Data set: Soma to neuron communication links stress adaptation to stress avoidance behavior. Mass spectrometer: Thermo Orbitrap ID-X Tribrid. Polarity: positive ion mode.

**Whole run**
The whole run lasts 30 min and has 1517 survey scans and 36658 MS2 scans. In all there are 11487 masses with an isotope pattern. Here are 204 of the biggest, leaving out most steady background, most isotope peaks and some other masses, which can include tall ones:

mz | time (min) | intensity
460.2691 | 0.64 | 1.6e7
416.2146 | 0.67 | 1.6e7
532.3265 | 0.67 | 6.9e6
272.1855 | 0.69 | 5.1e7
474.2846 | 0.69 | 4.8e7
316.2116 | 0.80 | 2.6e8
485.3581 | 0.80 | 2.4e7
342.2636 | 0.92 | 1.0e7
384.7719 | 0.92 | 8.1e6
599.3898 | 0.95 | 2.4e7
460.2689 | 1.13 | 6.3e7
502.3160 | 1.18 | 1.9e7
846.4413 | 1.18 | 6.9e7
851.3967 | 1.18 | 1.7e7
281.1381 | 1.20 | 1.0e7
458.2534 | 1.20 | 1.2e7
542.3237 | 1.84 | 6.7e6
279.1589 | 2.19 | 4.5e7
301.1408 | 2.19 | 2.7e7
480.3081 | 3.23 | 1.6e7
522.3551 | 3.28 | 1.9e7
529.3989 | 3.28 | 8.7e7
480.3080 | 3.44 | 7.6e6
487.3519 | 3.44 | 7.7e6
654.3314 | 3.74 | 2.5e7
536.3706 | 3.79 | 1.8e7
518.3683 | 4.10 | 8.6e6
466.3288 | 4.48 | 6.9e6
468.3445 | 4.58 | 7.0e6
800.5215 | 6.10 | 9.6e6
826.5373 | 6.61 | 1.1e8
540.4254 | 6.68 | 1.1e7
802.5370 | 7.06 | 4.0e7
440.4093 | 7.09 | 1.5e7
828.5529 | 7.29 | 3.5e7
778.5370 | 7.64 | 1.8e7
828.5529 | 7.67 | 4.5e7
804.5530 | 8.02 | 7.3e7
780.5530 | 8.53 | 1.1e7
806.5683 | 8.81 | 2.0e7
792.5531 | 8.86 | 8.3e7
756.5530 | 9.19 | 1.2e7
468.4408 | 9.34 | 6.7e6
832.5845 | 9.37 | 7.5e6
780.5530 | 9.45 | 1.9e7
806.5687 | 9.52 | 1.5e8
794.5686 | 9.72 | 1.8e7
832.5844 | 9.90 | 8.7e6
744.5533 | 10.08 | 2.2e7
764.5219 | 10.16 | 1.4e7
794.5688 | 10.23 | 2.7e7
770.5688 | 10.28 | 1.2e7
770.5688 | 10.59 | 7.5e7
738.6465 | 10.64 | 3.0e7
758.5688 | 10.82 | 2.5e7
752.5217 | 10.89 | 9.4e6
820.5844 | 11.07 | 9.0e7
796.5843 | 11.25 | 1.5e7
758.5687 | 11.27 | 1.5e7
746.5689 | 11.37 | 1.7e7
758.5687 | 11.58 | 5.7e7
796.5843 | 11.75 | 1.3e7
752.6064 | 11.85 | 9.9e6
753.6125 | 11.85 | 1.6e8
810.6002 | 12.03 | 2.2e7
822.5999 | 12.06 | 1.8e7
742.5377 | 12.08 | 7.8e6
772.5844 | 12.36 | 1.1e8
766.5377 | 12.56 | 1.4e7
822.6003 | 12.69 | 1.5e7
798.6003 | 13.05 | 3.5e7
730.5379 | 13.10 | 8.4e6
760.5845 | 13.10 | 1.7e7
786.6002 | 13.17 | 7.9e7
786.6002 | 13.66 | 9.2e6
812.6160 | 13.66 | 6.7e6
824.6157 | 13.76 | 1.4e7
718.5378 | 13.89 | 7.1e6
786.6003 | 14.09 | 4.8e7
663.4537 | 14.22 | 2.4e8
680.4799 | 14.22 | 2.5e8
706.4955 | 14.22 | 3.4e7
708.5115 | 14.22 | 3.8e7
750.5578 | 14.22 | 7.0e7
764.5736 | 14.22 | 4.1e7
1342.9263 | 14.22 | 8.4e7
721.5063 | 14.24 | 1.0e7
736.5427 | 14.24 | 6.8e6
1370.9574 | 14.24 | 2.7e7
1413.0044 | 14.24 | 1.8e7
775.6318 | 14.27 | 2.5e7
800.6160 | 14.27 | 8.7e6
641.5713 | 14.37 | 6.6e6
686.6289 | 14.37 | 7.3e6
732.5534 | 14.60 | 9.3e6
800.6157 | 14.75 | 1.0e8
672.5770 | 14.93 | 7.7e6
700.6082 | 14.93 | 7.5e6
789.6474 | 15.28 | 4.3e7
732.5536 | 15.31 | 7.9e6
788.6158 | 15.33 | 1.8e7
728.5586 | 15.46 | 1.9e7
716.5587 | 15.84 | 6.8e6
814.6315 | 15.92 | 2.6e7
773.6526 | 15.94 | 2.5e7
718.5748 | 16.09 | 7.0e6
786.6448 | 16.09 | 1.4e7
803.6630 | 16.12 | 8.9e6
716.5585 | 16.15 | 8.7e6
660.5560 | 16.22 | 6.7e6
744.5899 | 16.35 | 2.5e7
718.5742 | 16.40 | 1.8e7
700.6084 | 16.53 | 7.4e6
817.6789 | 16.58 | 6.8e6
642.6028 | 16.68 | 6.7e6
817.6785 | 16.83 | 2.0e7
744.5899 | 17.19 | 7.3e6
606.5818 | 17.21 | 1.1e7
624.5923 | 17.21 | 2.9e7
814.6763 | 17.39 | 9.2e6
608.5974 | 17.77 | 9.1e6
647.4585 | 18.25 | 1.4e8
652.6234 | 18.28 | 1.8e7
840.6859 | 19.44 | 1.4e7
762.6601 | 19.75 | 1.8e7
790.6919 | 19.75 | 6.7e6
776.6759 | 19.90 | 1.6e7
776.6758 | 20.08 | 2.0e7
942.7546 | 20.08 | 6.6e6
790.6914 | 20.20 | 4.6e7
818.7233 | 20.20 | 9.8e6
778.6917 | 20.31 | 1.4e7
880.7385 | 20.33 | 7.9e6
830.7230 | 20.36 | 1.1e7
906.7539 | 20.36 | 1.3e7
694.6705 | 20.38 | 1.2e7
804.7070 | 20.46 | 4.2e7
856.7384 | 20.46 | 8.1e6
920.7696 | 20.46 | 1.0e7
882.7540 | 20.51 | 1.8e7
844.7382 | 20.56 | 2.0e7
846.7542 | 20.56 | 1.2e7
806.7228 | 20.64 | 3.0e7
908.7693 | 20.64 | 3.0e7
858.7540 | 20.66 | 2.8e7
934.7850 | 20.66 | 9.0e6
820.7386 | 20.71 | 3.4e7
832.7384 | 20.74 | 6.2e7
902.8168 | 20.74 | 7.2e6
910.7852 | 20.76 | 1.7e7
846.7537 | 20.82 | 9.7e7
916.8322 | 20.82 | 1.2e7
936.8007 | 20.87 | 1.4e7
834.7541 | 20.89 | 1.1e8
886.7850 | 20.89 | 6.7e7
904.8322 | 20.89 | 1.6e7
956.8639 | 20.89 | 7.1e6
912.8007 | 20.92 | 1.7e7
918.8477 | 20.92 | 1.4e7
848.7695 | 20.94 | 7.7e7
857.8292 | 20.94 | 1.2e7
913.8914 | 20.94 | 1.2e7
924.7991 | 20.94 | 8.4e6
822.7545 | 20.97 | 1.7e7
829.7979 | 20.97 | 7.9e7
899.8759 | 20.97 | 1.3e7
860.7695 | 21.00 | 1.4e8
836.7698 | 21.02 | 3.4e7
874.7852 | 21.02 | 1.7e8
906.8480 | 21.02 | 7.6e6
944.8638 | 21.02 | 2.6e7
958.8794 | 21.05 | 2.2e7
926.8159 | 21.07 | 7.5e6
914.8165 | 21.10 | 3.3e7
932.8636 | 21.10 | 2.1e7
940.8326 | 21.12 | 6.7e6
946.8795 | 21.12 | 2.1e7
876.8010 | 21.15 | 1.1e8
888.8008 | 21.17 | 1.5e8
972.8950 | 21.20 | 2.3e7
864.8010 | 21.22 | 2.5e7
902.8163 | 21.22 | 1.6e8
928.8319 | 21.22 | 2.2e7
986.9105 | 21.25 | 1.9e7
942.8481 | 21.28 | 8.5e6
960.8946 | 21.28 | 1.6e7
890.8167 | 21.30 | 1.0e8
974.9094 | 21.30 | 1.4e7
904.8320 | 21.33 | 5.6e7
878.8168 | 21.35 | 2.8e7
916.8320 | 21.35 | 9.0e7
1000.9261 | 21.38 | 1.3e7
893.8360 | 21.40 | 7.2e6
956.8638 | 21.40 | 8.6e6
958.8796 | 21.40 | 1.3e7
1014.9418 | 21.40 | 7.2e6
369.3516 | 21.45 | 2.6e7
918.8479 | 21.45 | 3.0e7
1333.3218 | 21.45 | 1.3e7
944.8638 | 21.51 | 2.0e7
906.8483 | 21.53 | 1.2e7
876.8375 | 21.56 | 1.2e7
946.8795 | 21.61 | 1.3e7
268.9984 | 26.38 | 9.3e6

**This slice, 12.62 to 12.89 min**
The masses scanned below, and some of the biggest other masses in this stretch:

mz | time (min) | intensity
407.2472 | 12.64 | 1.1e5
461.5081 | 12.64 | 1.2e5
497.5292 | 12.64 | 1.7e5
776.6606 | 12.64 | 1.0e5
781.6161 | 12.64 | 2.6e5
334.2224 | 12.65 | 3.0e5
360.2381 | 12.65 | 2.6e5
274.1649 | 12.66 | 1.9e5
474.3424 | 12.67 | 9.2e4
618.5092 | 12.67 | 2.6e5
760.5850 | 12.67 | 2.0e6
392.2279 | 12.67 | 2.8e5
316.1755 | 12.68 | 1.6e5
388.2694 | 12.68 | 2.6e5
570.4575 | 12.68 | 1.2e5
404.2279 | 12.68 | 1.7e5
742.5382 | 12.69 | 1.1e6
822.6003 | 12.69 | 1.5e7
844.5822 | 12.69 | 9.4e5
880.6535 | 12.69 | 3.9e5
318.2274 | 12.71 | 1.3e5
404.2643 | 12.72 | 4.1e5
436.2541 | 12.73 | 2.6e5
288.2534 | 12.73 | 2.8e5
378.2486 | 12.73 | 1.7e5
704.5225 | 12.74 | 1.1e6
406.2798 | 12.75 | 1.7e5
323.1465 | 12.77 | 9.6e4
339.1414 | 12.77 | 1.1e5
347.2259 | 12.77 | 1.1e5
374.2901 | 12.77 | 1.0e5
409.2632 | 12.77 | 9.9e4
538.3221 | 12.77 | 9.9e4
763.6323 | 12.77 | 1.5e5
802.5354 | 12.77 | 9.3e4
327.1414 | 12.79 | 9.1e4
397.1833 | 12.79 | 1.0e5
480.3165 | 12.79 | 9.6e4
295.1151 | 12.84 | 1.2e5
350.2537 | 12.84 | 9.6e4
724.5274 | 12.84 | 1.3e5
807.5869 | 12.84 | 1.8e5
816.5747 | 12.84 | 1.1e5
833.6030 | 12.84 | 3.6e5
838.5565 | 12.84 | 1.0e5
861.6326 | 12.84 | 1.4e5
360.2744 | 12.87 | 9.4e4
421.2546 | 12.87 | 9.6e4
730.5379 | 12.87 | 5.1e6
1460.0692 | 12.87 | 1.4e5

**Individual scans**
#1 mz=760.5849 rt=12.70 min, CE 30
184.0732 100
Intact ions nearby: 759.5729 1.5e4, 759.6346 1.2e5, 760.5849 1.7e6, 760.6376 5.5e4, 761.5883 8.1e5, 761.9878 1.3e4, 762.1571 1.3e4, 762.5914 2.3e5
Likely formula C42H82NO8P ([M+H]+, ion C42H83NO8P+). Class: Glycerophospholipids.
Peak formulas, by exact mass: 184.0732 = C5H15NO4P+

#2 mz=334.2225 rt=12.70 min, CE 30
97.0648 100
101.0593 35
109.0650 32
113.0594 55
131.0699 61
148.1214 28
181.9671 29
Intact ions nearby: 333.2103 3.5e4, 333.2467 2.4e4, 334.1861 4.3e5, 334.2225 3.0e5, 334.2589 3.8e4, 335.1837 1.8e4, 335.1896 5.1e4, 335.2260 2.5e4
Ion formula C16H32NO6+; adduct and structure open.
Peak formulas, by exact mass: 131.0699 = C6H11O3+; 113.0594 = C6H9O2+; 109.0650 = C7H9O+; 101.0593 = C5H9O2+; 97.0648 = C6H9O+

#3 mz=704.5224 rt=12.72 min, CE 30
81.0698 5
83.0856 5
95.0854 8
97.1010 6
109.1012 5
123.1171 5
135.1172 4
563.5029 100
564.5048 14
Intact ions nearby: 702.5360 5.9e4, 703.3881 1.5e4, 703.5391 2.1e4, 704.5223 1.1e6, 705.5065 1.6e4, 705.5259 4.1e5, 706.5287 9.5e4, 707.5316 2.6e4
Lipid: PE 33:1 (C38H74NO8P, [M+H]+). Only the total of carbons and double bonds is known.
Peak formulas, by exact mass: 563.5029 = C36H67O4+ loss of C2H8NO4P; 135.1172 = C10H15+; 123.1171 = C9H15+; 109.1012 = C8H13+; 97.1010 = C7H13+; 95.0854 = C7H11+; 83.0856 = C6H11+; 81.0698 = C6H9+

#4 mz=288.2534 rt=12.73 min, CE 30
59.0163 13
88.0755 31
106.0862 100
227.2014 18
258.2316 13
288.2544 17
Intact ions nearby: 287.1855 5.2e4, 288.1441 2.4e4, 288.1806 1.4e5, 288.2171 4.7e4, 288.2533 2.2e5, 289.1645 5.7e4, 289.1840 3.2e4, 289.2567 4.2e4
[M+H]+ of C16H33NO3: Lauryl diethanolamide, CCCCCCCCCCCC(=O)N(CCO)CCO, or an isomer much like it. Class: Fatty Acyls.
Peak formulas, by exact mass: 288.2544 = precursor; 106.0862 = C4H12NO2+ loss of C12H22O; 88.0755 = C4H10NO+
Ranked candidates for C16H33NO3 [M+H]+: Lauryl diethanolamide, CCCCCCCCCCCC(=O)N(CCO)CCO 0.16; none of these 0.84

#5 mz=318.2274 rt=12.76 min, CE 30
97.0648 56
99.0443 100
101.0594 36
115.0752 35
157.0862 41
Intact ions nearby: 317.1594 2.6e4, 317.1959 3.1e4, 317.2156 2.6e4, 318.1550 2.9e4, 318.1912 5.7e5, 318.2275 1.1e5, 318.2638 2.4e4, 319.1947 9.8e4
Best ion formula, uncertain: C16H32NO5+. The spectrum may be mixed.
Peak formulas, by exact mass: 157.0862 = C8H13O3+ loss of C8H19NO2; 115.0752 = C6H11O2+; 101.0594 = C5H9O2+; 99.0443 = C5H7O2+; 97.0648 = C6H9O+

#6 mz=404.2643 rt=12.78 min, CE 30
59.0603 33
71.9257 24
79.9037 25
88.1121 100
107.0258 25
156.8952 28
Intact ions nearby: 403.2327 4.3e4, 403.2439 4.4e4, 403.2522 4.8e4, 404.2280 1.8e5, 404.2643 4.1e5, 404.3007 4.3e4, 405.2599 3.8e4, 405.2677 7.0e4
Best ion formula, uncertain: C20H38NO7+. Another ion of the same compound would help confirm this. Some main peaks are unassigned, so the spectrum may be mixed.

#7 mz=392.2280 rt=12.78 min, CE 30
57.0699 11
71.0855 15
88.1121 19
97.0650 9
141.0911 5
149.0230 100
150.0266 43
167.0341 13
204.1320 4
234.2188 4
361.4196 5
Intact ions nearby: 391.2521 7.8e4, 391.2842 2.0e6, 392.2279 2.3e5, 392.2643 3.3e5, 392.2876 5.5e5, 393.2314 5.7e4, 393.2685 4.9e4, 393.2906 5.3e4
Best ion formula, uncertain: C18H34NO8+. This spectrum alone may not be enough to confirm it. The spectrum may be mixed.
Peak formulas, by exact mass: 167.0341 = C8H7O4+; 149.0230 = C8H5O3+; 141.0911 = C8H13O2+; 97.0650 = C6H9O+; 71.0855 = C5H11+; 57.0699 = C4H9+

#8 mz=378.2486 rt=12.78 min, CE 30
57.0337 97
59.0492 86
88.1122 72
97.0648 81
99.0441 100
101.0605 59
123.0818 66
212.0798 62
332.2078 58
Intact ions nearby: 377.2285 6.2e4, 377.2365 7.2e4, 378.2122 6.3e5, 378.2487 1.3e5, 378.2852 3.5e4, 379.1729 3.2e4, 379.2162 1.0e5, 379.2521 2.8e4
Best ion formula, uncertain: C18H36NO7+. This scan alone may not settle the call. The spectrum may be mixed.
Peak formulas, by exact mass: 101.0605 = C5H9O2+; 99.0441 = C5H7O2+; 97.0648 = C6H9O+; 59.0492 = C3H7O+; 57.0337 = C3H5O+

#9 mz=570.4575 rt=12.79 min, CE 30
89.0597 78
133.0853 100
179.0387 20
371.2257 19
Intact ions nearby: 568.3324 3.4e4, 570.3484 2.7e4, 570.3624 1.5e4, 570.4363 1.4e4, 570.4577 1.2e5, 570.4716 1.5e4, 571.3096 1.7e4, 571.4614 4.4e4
Likely formula C29H60O9 ([M+NH4]+, ion C29H64NO9+). Class: Organooxygen compounds. This scan alone may not settle the call.
Peak formulas, by exact mass: 133.0853 = C6H13O3+; 89.0597 = C4H9O2+
Ranked candidates for C29H60O9 [M+NH4]+: CCCCCCCCCCCCCOCCOCCOCCOCCOCCOCCOCCOCCO 0.29; CC(C)CCCCCCCCCCOCCOCCOCCOCCOCCOCCOCCOCCO 0.04; CCCCCCCCCCCCOCC(C)OCCOCCOCCOCCOCCOCCOCCO 0.03; none of these 0.64

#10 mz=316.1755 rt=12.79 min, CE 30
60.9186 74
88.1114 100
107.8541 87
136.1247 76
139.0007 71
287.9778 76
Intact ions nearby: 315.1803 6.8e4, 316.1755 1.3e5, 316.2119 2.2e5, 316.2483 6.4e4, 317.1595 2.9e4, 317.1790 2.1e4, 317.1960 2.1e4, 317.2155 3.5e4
Best ion formula, uncertain: C15H26NO6+. This scan alone may not settle the call. Some main peaks are unassigned, so the spectrum may be mixed. The spectrum may be mixed.

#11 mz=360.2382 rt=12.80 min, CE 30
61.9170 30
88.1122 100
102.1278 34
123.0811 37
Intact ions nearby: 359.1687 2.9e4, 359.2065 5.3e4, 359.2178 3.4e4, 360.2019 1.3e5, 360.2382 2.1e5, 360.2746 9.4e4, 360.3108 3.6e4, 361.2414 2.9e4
Best ion formula, uncertain: C18H34NO6+. Another ion of the same compound would help confirm this. The spectrum may be mixed.
Peak formulas, by exact mass: 123.0811 = C8H11O+; 102.1278 = C6H16N+; 88.1122 = C5H14N+

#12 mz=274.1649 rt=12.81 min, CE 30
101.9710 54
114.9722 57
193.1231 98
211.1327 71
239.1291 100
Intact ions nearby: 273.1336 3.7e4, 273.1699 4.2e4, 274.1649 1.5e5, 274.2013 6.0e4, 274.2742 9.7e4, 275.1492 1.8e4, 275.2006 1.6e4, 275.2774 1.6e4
Ion formula C13H24NO5+; adduct and structure open. This scan alone may not settle the call. The spectrum may be mixed.

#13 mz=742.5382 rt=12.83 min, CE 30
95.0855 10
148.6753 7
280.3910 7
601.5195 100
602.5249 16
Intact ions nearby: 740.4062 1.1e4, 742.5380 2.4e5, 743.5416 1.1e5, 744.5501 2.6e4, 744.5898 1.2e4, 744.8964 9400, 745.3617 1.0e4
Ion formula C41H77NO8P+; adduct and structure open. Class: Glycerophospholipids.
Peak formulas, by exact mass: 601.5195 = C39H69O4+ loss of C2H8NO4P; 95.0855 = C7H11+

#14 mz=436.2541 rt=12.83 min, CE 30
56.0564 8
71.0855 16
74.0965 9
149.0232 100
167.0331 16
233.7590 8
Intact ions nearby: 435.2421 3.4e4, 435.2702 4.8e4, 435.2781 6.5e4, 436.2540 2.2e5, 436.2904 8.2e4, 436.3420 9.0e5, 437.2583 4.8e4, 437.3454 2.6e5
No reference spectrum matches. No formula scored well. By mass alone: 74.0965 C4H12N+, 71.0855 C5H11+. The spectrum may be mixed.

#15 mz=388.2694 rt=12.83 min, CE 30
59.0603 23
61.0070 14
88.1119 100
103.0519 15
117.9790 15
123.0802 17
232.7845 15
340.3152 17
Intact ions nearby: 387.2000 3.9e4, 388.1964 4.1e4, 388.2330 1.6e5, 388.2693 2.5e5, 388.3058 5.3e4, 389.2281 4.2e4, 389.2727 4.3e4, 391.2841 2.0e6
Best ion formula, uncertain: C20H38NO6+. Another ion of the same compound would help confirm this. The spectrum may be mixed.
Peak formulas, by exact mass: 123.0802 = C8H11O+; 88.1119 = C5H14N+

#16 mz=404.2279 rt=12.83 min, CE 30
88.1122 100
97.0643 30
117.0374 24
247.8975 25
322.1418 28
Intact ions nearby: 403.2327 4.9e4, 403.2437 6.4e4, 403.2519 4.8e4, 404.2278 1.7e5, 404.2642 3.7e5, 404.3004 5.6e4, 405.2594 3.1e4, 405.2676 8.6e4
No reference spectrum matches. No formula scored well. By mass alone: 97.0643 C6H9O+, 88.1122 C5H14N+. The spectrum may be mixed.

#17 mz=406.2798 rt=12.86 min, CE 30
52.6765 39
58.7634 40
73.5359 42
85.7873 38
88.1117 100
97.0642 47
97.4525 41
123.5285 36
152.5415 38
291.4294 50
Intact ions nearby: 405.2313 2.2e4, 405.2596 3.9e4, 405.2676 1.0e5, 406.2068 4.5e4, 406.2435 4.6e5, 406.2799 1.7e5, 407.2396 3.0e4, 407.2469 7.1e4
Best ion formula, uncertain: C20H40NO7+. This scan alone may not settle the call. Some main peaks are unassigned, so the spectrum may be mixed. The spectrum may be mixed.

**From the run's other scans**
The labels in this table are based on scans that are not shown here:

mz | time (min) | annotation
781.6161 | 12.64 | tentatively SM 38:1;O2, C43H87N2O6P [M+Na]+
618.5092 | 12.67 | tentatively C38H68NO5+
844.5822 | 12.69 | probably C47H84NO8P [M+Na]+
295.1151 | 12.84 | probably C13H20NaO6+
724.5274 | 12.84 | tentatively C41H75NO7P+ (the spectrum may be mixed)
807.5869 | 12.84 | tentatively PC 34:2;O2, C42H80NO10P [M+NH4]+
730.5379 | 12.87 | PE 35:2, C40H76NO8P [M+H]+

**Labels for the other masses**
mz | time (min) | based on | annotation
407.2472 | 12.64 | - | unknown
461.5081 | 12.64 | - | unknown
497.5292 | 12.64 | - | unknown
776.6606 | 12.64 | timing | probably [M+NH4]+ of the molecule that gives 781.6161 (tentatively SM 38:1;O2)
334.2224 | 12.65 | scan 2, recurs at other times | C16H32NO6+ (perhaps background, or a peak's tail)
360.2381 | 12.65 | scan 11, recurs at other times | tentatively C18H34NO6+ (the spectrum may be mixed) (perhaps background, or a peak's tail)
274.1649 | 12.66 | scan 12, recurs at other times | probably C13H24NO5+ (the spectrum may be mixed) (perhaps background, or a peak's tail)
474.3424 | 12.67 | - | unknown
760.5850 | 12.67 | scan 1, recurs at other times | probably C42H82NO8P [M+H]+ (perhaps background, or a peak's tail)
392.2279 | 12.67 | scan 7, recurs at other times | tentatively C18H34NO8+ (the spectrum may be mixed) (perhaps background, or a peak's tail)
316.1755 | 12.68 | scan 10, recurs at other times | tentatively C15H26NO6+ (the spectrum may be mixed) (perhaps background, or a peak's tail)
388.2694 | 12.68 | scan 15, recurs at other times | tentatively C20H38NO6+ (the spectrum may be mixed) (perhaps background, or a peak's tail)
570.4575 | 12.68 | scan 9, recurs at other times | probably C29H60O9 [M+NH4]+ (perhaps background, or a peak's tail)
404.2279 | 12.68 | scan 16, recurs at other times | unknown (perhaps background, or a peak's tail)
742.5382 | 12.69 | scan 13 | C41H77NO8P+
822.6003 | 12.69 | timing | probably [M+H]+ of the molecule that gives 844.5822 (C47H84NO8P)
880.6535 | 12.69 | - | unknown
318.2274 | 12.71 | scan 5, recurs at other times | tentatively C16H32NO5+ (the spectrum may be mixed) (perhaps background, or a peak's tail)
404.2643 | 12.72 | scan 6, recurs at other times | tentatively C20H38NO7+ (the spectrum may be mixed) (perhaps background, or a peak's tail)
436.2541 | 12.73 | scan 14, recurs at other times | unknown (perhaps background, or a peak's tail)
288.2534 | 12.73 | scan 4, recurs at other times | Lauryl diethanolamide or an isomer, C16H33NO3 [M+H]+, usually a lab contaminant (perhaps background, or a peak's tail)
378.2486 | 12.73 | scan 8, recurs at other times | tentatively C18H36NO7+ (the spectrum may be mixed) (perhaps background, or a peak's tail)
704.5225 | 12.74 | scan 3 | PE 33:1, C38H74NO8P [M+H]+
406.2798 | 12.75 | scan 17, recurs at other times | tentatively C20H40NO7+ (the spectrum may be mixed) (perhaps background, or a peak's tail)
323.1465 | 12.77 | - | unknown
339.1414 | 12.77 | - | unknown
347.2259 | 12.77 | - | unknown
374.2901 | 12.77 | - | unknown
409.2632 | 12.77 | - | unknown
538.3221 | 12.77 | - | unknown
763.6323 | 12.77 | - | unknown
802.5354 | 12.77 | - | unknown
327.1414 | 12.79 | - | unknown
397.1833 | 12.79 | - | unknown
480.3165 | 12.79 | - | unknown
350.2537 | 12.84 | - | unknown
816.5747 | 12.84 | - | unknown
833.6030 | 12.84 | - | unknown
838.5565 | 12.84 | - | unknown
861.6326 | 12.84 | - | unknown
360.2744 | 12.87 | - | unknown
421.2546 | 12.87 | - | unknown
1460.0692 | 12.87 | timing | probably [2M+H]+ of the molecule that gives 730.5379 (PE 35:2)

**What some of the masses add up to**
- At 12.64 min, 2 masses probably come from one molecule, tentatively SM 38:1;O2 (C43H87N2O6P): 781.6161 [M+Na]+ and 776.6606 [M+NH4]+.
- At 12.69 min, 2 masses probably come from one molecule, C47H84NO8P: 844.5822 [M+Na]+ and 822.6003 [M+H]+.
- At 12.87 min, 2 masses probably come from one molecule, PE 35:2 (C40H76NO8P): 730.5379 [M+H]+ and 1460.0692 [2M+H]+.